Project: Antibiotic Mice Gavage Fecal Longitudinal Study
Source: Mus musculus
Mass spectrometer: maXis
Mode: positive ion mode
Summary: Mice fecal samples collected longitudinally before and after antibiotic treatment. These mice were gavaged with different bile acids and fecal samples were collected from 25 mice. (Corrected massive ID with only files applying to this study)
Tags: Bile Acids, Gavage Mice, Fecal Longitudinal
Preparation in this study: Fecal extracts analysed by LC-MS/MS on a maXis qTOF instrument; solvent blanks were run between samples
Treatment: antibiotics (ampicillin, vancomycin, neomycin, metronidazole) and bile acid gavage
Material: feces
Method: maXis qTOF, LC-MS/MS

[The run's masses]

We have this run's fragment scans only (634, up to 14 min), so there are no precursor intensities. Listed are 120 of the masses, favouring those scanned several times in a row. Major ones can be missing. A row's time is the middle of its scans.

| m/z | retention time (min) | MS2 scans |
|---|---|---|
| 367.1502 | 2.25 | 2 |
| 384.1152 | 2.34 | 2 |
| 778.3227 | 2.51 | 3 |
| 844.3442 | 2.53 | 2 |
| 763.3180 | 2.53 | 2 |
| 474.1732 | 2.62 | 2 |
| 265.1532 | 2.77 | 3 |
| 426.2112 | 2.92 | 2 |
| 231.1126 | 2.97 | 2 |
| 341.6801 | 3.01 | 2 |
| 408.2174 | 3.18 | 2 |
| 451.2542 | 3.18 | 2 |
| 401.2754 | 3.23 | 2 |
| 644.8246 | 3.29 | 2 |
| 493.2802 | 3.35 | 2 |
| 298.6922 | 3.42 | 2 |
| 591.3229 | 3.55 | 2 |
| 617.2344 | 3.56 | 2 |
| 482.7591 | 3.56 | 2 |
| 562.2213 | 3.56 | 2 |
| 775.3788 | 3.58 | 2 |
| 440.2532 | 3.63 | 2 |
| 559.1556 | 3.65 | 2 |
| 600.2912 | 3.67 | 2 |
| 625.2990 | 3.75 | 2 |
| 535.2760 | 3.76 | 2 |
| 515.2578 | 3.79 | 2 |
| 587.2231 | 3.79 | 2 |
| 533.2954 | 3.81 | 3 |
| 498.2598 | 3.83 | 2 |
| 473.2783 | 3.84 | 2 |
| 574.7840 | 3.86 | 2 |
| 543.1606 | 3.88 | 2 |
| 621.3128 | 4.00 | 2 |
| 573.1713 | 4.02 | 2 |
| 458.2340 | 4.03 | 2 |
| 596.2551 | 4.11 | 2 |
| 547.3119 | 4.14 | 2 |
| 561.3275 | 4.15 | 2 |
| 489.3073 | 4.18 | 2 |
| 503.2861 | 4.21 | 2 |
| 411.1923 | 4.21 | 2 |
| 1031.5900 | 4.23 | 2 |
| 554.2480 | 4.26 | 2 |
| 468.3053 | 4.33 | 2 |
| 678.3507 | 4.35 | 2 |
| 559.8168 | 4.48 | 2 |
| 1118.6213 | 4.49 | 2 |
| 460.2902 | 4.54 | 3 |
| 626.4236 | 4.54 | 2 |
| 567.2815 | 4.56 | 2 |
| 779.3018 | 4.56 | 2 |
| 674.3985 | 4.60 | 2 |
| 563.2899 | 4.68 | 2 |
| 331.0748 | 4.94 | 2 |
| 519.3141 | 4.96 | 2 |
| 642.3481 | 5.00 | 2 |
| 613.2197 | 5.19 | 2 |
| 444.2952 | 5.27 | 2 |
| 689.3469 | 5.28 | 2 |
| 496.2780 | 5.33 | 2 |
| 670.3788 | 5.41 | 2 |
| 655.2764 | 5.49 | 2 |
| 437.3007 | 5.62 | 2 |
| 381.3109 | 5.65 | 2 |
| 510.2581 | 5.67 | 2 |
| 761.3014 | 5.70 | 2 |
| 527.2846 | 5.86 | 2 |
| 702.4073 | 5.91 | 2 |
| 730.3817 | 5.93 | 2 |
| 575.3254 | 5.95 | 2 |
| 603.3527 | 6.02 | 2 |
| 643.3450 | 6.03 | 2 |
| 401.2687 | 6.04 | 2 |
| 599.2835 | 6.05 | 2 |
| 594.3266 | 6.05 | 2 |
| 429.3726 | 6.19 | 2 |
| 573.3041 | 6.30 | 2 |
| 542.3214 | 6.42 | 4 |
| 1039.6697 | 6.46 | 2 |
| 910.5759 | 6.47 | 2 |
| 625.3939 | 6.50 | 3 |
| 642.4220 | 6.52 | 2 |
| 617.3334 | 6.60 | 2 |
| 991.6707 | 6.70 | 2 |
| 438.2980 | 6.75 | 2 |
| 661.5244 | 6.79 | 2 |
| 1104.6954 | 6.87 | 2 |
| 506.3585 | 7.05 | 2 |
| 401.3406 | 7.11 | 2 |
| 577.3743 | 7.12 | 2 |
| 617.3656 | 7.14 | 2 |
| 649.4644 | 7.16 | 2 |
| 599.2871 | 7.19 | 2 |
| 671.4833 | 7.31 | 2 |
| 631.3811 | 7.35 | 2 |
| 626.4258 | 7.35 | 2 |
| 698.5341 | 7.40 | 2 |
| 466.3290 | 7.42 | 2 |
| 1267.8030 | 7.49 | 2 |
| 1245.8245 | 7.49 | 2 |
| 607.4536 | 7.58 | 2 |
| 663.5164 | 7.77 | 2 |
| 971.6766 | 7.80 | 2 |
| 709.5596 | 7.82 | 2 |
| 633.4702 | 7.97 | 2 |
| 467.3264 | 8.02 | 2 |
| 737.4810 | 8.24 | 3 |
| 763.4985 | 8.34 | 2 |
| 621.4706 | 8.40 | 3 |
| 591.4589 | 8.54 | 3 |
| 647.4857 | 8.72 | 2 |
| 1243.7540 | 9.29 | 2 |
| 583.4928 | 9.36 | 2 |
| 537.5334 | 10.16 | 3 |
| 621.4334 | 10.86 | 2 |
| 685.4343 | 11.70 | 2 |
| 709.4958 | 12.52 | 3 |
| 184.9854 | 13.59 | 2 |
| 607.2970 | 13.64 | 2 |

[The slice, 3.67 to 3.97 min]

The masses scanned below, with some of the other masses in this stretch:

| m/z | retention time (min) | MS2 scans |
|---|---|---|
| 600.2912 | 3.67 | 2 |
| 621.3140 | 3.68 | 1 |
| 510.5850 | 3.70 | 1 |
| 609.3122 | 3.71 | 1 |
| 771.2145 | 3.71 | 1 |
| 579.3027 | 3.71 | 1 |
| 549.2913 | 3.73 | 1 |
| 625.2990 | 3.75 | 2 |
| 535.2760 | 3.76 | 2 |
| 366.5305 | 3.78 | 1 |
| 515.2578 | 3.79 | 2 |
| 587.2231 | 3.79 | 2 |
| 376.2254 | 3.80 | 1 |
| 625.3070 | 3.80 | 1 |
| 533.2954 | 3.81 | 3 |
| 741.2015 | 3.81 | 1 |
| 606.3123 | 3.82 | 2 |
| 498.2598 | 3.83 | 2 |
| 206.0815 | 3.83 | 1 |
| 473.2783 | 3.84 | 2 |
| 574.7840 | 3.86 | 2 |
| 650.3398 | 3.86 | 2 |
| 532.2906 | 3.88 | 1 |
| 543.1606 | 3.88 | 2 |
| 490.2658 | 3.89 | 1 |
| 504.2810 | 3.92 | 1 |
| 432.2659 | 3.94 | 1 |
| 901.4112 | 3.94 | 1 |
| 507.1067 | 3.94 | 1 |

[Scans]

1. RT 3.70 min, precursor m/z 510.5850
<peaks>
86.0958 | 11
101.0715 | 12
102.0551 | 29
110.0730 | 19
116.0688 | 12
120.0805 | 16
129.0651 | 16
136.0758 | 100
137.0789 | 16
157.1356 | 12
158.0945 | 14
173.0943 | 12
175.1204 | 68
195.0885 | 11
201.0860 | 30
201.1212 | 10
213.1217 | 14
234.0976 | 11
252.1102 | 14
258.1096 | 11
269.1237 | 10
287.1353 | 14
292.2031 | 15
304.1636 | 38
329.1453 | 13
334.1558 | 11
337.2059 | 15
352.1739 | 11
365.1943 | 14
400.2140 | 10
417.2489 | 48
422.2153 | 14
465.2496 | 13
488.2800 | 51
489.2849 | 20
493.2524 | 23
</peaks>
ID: Fragments with one fitting formula: 136.0758 C8H10NO+, 129.0651 C5H9N2O2+, 120.0805 C8H10N+, 102.0551 C4H8NO2+, 101.0715 C4H9N2O+, 86.0958 C5H12N+. Often a marker: 136.0758 (tyrosine immonium), 120.0805 (phenylalanine immonium); isomers are possible. Formula: undetermined. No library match.

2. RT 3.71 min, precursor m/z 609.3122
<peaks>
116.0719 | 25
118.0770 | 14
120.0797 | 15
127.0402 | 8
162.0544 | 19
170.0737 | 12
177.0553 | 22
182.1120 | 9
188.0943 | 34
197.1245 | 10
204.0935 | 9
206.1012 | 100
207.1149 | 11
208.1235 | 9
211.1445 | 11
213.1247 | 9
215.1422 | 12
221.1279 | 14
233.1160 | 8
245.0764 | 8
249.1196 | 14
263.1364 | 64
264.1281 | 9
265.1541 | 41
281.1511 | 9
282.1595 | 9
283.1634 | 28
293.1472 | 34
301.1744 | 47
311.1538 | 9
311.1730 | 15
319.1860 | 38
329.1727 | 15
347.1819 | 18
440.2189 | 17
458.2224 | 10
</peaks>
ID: C29H45N4O10+; most likely C29H44N4O10 as [M+H]+. No structure assigned. This scan alone may not settle the call. Confidence 0.85.
Fragment ions: m/z 118.0770 C9H10+• | m/z 120.0797 C8H10N+ | m/z 162.0544 C9H8NO2+ | m/z 177.0553 C10H9O3+ | m/z 188.0943 C11H12N2O+• | m/z 197.1245 C5H17N4O4+ | m/z 206.1012 C8H16NO5+ | m/z 211.1445 C11H19N2O2+ | m/z 215.1422 C15H19O+ | m/z 221.1279 C12H17N2O2+ | m/z 233.1160 C14H17O3+ | m/z 245.0764 C9H13N2O6+ | m/z 249.1196 C8H17N4O5+ | m/z 265.1541 C14H21N2O3+ | m/z 282.1595 C17H20N3O+ | m/z 283.1634 C14H23N2O4+ | m/z 301.1744 C14H25N2O5+ | m/z 319.1860 C14H27N2O6+ | m/z 347.1819 C15H27N2O7+ | m/z 440.2189 C26H32O6+• | m/z 458.2224 C21H34N2O9+•

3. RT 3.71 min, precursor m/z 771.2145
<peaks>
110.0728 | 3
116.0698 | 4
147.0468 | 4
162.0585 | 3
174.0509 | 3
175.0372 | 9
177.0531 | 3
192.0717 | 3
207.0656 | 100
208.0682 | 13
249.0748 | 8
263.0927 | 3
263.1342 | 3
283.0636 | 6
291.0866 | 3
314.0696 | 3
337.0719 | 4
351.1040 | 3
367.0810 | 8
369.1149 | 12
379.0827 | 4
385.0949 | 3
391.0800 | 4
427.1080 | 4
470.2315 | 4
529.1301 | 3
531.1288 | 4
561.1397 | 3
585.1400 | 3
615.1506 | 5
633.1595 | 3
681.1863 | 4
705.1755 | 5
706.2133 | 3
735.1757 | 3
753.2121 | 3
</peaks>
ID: Ion formula C37H39O18+; adduct and structure open. Confidence 1.00.
Fragment ions: m/z 207.0656 C11H11O4+ | m/z 249.0748 C13H13O5+ | m/z 337.0719 C19H13O6+ | m/z 367.0810 C20H15O7+

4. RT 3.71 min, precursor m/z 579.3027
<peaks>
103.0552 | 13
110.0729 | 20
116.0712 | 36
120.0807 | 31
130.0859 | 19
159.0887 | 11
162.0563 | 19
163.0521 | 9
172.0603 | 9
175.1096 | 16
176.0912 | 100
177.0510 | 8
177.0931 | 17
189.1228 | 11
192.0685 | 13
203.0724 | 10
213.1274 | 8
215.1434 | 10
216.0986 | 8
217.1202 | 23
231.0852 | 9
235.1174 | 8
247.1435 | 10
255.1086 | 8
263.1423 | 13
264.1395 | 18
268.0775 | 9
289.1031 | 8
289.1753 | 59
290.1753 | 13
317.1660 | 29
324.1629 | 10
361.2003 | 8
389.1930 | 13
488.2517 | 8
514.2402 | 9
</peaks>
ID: Fragments with one fitting formula: 120.0807 C8H10N+, 116.0712 C5H10NO2+. Often a marker: 120.0807 (phenylalanine immonium); isomers are possible. Formula: undetermined. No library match.

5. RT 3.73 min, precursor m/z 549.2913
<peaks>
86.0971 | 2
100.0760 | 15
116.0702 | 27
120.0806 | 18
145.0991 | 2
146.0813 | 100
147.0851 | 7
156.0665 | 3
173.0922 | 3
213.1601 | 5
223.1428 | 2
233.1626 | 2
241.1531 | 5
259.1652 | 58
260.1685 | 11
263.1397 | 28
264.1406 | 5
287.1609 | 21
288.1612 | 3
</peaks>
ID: Tentative composition C27H41N4O8+. Confidence 0.63.
Fragment ions: m/z 100.0760 C5H10NO+ | m/z 116.0702 C5H10NO2+ | m/z 120.0806 C8H10N+ | m/z 146.0813 C6H12NO3+ | m/z 213.1601 C11H21N2O2+ | m/z 241.1531 C12H21N2O3+ | m/z 259.1652 C12H23N2O4+ | m/z 263.1397 C14H19N2O3+ | m/z 287.1609 C13H23N2O5+

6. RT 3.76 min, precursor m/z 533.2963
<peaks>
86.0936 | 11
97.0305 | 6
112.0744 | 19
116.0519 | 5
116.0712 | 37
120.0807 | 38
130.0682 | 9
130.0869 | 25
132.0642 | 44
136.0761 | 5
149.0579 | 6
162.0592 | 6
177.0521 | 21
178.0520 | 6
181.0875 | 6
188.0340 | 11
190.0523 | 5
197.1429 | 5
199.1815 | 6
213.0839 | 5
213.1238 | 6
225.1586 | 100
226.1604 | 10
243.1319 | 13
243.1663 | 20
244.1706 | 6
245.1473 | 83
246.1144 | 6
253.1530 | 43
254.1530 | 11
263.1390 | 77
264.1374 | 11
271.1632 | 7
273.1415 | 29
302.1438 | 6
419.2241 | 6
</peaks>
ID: C27H41N4O7+; most likely C27H40N4O7 as [M+H]+. No structure assigned. Confidence 0.72.
Fragment ions: m/z 116.0712 C5H10NO2+ | m/z 120.0807 C8H10N+ | m/z 130.0869 C6H12NO2+ | m/z 136.0761 C8H10NO+ | m/z 177.0521 C8H7N3O2+• | m/z 188.0340 C10H6NO3+ | m/z 199.1815 C11H23N2O+ | m/z 213.1238 C10H17N2O3+ | m/z 225.1586 C12H21N2O2+ | m/z 253.1530 C13H21N2O3+ | m/z 254.1530 C17H20NO+ | m/z 263.1390 C14H19N2O3+ | m/z 264.1374 C18H18NO+ | m/z 271.1632 C13H23N2O4+ | m/z 273.1415 C7H21N4O7+

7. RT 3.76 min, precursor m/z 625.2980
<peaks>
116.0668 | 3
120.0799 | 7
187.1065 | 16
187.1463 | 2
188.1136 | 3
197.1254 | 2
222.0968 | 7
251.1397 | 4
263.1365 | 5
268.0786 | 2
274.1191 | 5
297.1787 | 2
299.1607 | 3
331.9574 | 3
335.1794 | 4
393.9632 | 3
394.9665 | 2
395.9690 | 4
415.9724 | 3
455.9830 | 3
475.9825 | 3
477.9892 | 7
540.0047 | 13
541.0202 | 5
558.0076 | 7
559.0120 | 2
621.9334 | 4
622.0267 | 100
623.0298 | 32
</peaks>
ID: Tentative composition C29H42N6NaO8+. This spectrum alone may not be enough to confirm it. Much of the strong signal is not assigned to this ion.

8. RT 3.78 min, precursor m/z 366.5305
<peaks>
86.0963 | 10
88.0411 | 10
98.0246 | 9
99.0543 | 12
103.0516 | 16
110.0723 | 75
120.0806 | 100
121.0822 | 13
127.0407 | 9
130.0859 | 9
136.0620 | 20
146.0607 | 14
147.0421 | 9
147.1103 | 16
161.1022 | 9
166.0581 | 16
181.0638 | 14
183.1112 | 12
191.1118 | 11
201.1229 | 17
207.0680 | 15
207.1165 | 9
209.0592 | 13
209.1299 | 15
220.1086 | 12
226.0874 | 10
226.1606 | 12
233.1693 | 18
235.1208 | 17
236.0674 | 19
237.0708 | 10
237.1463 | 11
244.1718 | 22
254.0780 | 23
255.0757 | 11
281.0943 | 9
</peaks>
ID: Fragments with one fitting formula: 120.0806 C8H10N+, 99.0543 C4H7N2O+, 86.0963 C5H12N+. Often a marker: 120.0806 (phenylalanine immonium); isomers are possible. Formula: undetermined. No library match.

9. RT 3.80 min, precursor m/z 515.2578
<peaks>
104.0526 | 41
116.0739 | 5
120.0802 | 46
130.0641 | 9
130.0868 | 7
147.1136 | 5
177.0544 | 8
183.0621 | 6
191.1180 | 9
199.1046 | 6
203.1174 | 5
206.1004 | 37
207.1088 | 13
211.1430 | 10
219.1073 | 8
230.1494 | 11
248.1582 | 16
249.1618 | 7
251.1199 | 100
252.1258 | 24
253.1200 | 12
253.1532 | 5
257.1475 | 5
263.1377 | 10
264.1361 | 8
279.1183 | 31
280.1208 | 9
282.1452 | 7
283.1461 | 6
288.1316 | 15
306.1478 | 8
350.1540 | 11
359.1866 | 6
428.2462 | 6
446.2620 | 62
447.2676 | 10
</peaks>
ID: Fragments with one fitting formula: 130.0868 C6H12NO2+, 130.0641 C9H8N+, 120.0802 C8H10N+. Often a marker: 120.0802 (phenylalanine immonium); isomers are possible. Formula: undetermined. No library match.

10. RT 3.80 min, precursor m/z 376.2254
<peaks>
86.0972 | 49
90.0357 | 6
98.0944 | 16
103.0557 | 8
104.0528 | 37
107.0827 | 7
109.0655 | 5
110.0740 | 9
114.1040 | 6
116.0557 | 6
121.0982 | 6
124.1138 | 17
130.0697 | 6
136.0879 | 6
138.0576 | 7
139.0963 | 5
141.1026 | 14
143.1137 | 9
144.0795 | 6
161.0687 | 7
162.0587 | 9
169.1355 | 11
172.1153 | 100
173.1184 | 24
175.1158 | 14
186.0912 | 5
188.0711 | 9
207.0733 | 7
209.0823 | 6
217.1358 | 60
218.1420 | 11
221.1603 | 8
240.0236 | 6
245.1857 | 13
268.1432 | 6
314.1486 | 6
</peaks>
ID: Tentative composition C17H34N3O4S+. Confidence 0.51.
Fragment ions: m/z 86.0972 C5H12N+ | m/z 104.0528 C4H10NS+ | m/z 109.0655 C7H9O+ | m/z 138.0576 C4H12NO2S+ | m/z 141.1026 C7H13N2O+ | m/z 162.0587 C6H12NO2S+ | m/z 172.1153 C9H18NS+ | m/z 175.1158 C9H19OS+ | m/z 186.0912 C12H12NO+ | m/z 188.0711 C11H10NO2+ | m/z 217.1358 C10H21N2OS+ | m/z 245.1857 C12H25N2O3+
Ranked candidates for C17H33N3O4S [M+H]+: Met-Leu-Leu, CSCCC(N)C(=O)NC(CC(C)C)C(=O)NC(CC(C)C)C(=O)O (8%) | Met-Ile-Leu, CCC(C)C(NC(=O)C(N)CCSC)C(=O)NC(CC(C)C)C(=O)O (6%) | other (86%)

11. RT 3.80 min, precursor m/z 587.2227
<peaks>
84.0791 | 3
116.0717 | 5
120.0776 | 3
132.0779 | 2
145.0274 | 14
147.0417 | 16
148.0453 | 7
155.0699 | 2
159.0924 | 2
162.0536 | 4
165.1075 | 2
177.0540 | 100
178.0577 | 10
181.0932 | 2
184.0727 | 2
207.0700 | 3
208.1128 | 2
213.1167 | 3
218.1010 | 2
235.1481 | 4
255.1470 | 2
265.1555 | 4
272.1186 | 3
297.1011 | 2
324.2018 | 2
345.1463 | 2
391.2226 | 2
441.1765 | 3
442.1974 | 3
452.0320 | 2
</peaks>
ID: Ion formula C29H35N2O11+; adduct and structure open. Confidence 0.96.
Fragment ions: m/z 145.0274 C9H5O2+ | m/z 177.0540 C10H9O3+ | m/z 235.1481 C18H19+

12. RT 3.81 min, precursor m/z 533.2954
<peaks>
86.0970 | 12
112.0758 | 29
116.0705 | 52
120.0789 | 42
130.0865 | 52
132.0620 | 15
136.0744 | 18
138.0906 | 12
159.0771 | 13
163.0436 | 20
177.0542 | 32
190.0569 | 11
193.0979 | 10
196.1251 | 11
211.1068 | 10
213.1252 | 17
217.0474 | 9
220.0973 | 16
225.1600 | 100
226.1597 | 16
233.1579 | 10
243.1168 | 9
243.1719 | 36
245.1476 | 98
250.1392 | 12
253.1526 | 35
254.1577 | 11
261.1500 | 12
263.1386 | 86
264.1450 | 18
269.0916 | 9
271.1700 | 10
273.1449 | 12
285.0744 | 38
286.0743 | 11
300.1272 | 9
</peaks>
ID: Tentative composition C27H41N4O7+. Confidence 0.73.
Fragment ions: m/z 86.0970 C5H12N+ | m/z 112.0758 C6H10NO+ | m/z 116.0705 C5H10NO2+ | m/z 130.0865 C6H12NO2+ | m/z 136.0744 C6H8N4+• | m/z 138.0906 C8H12NO+ | m/z 159.0771 C6H11N2O3+ | m/z 177.0542 C10H9O3+ | m/z 193.0979 C10H13N2O2+ | m/z 196.1251 C15H16+• | m/z 211.1068 C10H15N2O3+ | m/z 213.1252 C13H15N3+• | m/z 220.0973 C12H14NO3+ | m/z 225.1600 C12H21N2O2+ | m/z 226.1597 C16H20N+ | m/z 243.1719 C15H21N3+• | m/z 245.1476 C11H21N2O4+ | m/z 250.1392 C9H20N3O5+ | m/z 261.1500 C19H19N+• | m/z 263.1386 C14H19N2O3+ | m/z 269.0916 C15H13N2O3+ | m/z 271.1700 C18H23O2+ | m/z 273.1449 C12H21N2O5+ | m/z 285.0744 C16H13O5+ | m/z 286.0743 C18H10N2O2+•

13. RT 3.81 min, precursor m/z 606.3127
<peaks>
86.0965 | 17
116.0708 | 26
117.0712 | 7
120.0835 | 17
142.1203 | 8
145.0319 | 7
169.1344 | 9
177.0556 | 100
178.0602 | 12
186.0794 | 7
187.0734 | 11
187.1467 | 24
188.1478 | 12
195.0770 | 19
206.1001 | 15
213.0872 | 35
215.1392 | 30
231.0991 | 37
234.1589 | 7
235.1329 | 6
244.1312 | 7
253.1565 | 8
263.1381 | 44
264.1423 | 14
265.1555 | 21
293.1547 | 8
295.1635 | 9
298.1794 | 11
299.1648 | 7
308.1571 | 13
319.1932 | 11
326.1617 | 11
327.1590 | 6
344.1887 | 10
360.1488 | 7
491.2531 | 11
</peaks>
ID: Tentative composition C29H44N5O9+. This scan alone may not settle the call. Confidence 0.78.
Fragment ions: m/z 86.0965 C5H12N+ | m/z 116.0708 C5H10NO2+ | m/z 169.1344 C9H17N2O+ | m/z 187.0734 C10H9N3O+• | m/z 187.1467 C14H19+ | m/z 195.0770 C9H11N2O3+ | m/z 213.0872 C9H13N2O4+ | m/z 215.1392 C10H19N2O3+ | m/z 231.0991 C12H13N3O2+• | m/z 234.1589 C13H20N3O+ | m/z 235.1329 C14H19O3+ | m/z 263.1381 C14H19N2O3+ | m/z 265.1555 C14H21N2O3+ | m/z 293.1547 C20H21O2+ | m/z 298.1794 C19H24NO2+ | m/z 299.1648 C19H23O3+ | m/z 308.1571 C10H22N5O6+ | m/z 326.1617 C17H20N5O2+ | m/z 360.1488 C13H22N5O7+
Ranked candidates for C29H43N5O9 [M+H]+: CC(C)CC(NC(=O)C(NC(=O)C(N)CCC(=O)O)C(C)O)C(=O)NC(Cc1ccccc1)C(=O)N1CCCC1C(=O)O (in silico) (8%) | CC(C)CC(NC(=O)C(CCC(=O)O)NC(=O)C(NC(=O)C(N)Cc1ccccc1)C(C)O)C(=O)N1CCCC1C(=O)O (3%) | other (89%)

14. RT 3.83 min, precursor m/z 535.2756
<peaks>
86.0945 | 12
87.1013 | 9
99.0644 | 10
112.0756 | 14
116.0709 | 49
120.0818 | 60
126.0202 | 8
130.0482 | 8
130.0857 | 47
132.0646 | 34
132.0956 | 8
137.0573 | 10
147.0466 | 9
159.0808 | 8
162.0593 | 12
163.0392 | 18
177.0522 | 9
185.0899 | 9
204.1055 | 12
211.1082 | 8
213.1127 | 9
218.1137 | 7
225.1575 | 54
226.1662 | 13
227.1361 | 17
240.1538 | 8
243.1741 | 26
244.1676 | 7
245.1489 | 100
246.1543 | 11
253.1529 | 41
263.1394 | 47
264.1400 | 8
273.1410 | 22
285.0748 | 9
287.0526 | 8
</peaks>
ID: C26H39N4O8+; most likely C26H38N4O8 as [M+H]+. No structure assigned. Confidence 0.86. Likely class: Polypeptides.
Fragment ions: m/z 112.0756 C6H10NO+ | m/z 116.0709 C5H10NO2+ | m/z 130.0857 C6H12NO2+ | m/z 132.0646 C5H10NO3+ | m/z 159.0808 C11H11O+ | m/z 163.0392 C9H7O3+ | m/z 211.1082 C10H15N2O3+ | m/z 218.1137 C8H16N3O4+ | m/z 227.1361 C6H19N4O5+ | m/z 240.1538 C8H22N3O5+ | m/z 243.1741 C17H23O+ | m/z 245.1489 C11H21N2O4+ | m/z 253.1529 C13H21N2O3+ | m/z 263.1394 C14H19N2O3+ | m/z 273.1410 C7H21N4O7+ | m/z 285.0748 C16H13O5+

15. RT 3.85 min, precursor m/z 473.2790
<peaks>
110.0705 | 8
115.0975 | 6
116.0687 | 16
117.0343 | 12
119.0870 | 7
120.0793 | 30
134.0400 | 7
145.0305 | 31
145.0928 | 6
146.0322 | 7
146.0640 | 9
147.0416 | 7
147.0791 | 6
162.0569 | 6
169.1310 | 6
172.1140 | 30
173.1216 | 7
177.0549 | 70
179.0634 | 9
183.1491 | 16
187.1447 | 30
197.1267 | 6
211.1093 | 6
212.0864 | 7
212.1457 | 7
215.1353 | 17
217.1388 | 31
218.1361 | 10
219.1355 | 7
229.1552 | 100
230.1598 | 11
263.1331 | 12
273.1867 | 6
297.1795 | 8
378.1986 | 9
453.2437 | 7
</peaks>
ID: Fragments with one fitting formula: 110.0705 C5H8N3+. Formula: undetermined. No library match.

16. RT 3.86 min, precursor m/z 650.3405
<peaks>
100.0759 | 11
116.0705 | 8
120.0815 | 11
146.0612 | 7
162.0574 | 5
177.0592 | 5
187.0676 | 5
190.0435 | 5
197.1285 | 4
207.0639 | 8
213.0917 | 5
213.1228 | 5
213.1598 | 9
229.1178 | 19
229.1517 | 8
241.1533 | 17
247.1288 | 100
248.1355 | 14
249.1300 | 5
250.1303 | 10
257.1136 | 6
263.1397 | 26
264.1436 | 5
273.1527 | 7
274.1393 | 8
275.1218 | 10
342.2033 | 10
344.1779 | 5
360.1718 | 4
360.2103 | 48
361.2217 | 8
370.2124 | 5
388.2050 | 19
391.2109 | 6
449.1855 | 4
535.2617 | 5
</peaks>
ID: C31H48N5O10+; most likely C31H47N5O10 as [M+H]+. No structure assigned. Confidence 0.76.
Fragment ions: m/z 100.0759 C5H10NO+ | m/z 116.0705 C5H10NO2+ | m/z 120.0815 C8H10N+ | m/z 197.1285 C10H17N2O2+ | m/z 207.0639 C11H11O4+ | m/z 213.0917 C14H13O2+ | m/z 213.1228 C10H17N2O3+ | m/z 213.1598 C11H21N2O2+ | m/z 229.1178 C10H17N2O4+ | m/z 241.1533 C12H21N2O3+ | m/z 247.1288 C10H19N2O5+ | m/z 248.1355 C8H18N5O4+ | m/z 250.1303 C11H16N5O2+ | m/z 257.1136 C11H17N2O5+ | m/z 263.1397 C14H19N2O3+ | m/z 274.1393 C11H20N3O5+ | m/z 344.1779 C10H26N5O8+ | m/z 360.1718 C10H26N5O9+ | m/z 370.2124 C21H28N3O3+ | m/z 391.2109 C22H31O6+ | m/z 449.1855 C17H29N4O10+ | m/z 535.2617 C27H39N2O9+

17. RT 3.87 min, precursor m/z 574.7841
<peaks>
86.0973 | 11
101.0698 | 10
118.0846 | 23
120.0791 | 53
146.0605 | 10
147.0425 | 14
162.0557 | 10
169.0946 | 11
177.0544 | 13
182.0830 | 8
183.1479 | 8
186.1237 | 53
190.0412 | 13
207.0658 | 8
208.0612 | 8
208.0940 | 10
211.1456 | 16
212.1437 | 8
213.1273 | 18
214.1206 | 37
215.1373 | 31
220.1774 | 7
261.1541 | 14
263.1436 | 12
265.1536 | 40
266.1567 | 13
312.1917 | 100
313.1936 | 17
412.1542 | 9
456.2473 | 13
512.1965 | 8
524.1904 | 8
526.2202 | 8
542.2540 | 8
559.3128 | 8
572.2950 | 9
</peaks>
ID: Fragments with one fitting formula: 101.0698 C4H9N2O+, 86.0973 C5H12N+. Formula: undetermined. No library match.

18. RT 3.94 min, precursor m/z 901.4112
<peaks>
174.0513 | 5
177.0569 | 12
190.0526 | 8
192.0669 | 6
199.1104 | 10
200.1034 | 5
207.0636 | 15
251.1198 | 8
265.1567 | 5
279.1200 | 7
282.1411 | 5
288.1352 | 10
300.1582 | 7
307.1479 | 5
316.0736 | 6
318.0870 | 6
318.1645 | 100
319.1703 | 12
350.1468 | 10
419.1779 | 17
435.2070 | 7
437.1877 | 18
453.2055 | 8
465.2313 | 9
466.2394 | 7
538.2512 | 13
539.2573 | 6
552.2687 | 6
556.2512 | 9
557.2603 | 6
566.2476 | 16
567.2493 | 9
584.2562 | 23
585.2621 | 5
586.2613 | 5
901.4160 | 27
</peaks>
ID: Tentative composition C42H61N8O12S+. Confidence 0.58.
Fragment ions: m/z 190.0526 C7H12NO3S+ | m/z 200.1034 C8H14N3O3+ | m/z 282.1411 C8H20N5O6+ | m/z 901.4160 C42H61N8O12S+ precursor

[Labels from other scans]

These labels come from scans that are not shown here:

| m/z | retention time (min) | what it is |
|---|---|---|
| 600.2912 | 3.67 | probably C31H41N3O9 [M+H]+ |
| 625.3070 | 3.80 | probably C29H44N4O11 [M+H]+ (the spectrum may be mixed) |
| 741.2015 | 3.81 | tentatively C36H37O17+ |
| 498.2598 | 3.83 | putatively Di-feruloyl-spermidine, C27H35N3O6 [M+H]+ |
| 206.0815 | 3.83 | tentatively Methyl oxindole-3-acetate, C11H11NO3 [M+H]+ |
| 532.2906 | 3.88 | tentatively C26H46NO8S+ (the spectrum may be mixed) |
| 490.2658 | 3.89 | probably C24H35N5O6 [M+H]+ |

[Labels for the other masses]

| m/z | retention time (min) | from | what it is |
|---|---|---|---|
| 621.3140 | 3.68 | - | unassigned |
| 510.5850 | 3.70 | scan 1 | unassigned |
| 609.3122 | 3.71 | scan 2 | probably C29H44N4O10 [M+H]+ |
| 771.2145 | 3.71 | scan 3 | C37H39O18+ |
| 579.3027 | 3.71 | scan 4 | unassigned |
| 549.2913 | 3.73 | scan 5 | tentatively C27H41N4O8+ |
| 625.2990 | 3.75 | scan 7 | tentatively C29H42N6NaO8+ (the spectrum may be mixed) |
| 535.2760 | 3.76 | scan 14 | probably C26H38N4O8 [M+H]+ |
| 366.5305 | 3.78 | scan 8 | unassigned |
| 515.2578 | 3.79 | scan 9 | unassigned |
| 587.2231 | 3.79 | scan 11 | C29H35N2O11+ |
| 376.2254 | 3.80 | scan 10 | tentatively C17H34N3O4S+ |
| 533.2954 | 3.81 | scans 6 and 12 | probably C27H40N4O7 [M+H]+ |
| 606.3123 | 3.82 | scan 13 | tentatively C29H44N5O9+ |
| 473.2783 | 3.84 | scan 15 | unassigned |
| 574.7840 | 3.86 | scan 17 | unassigned |
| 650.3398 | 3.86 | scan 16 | probably C31H47N5O10 [M+H]+ |
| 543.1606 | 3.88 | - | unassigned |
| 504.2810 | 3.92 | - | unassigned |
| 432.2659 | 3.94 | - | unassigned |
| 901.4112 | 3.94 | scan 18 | tentatively C42H61N8O12S+ |
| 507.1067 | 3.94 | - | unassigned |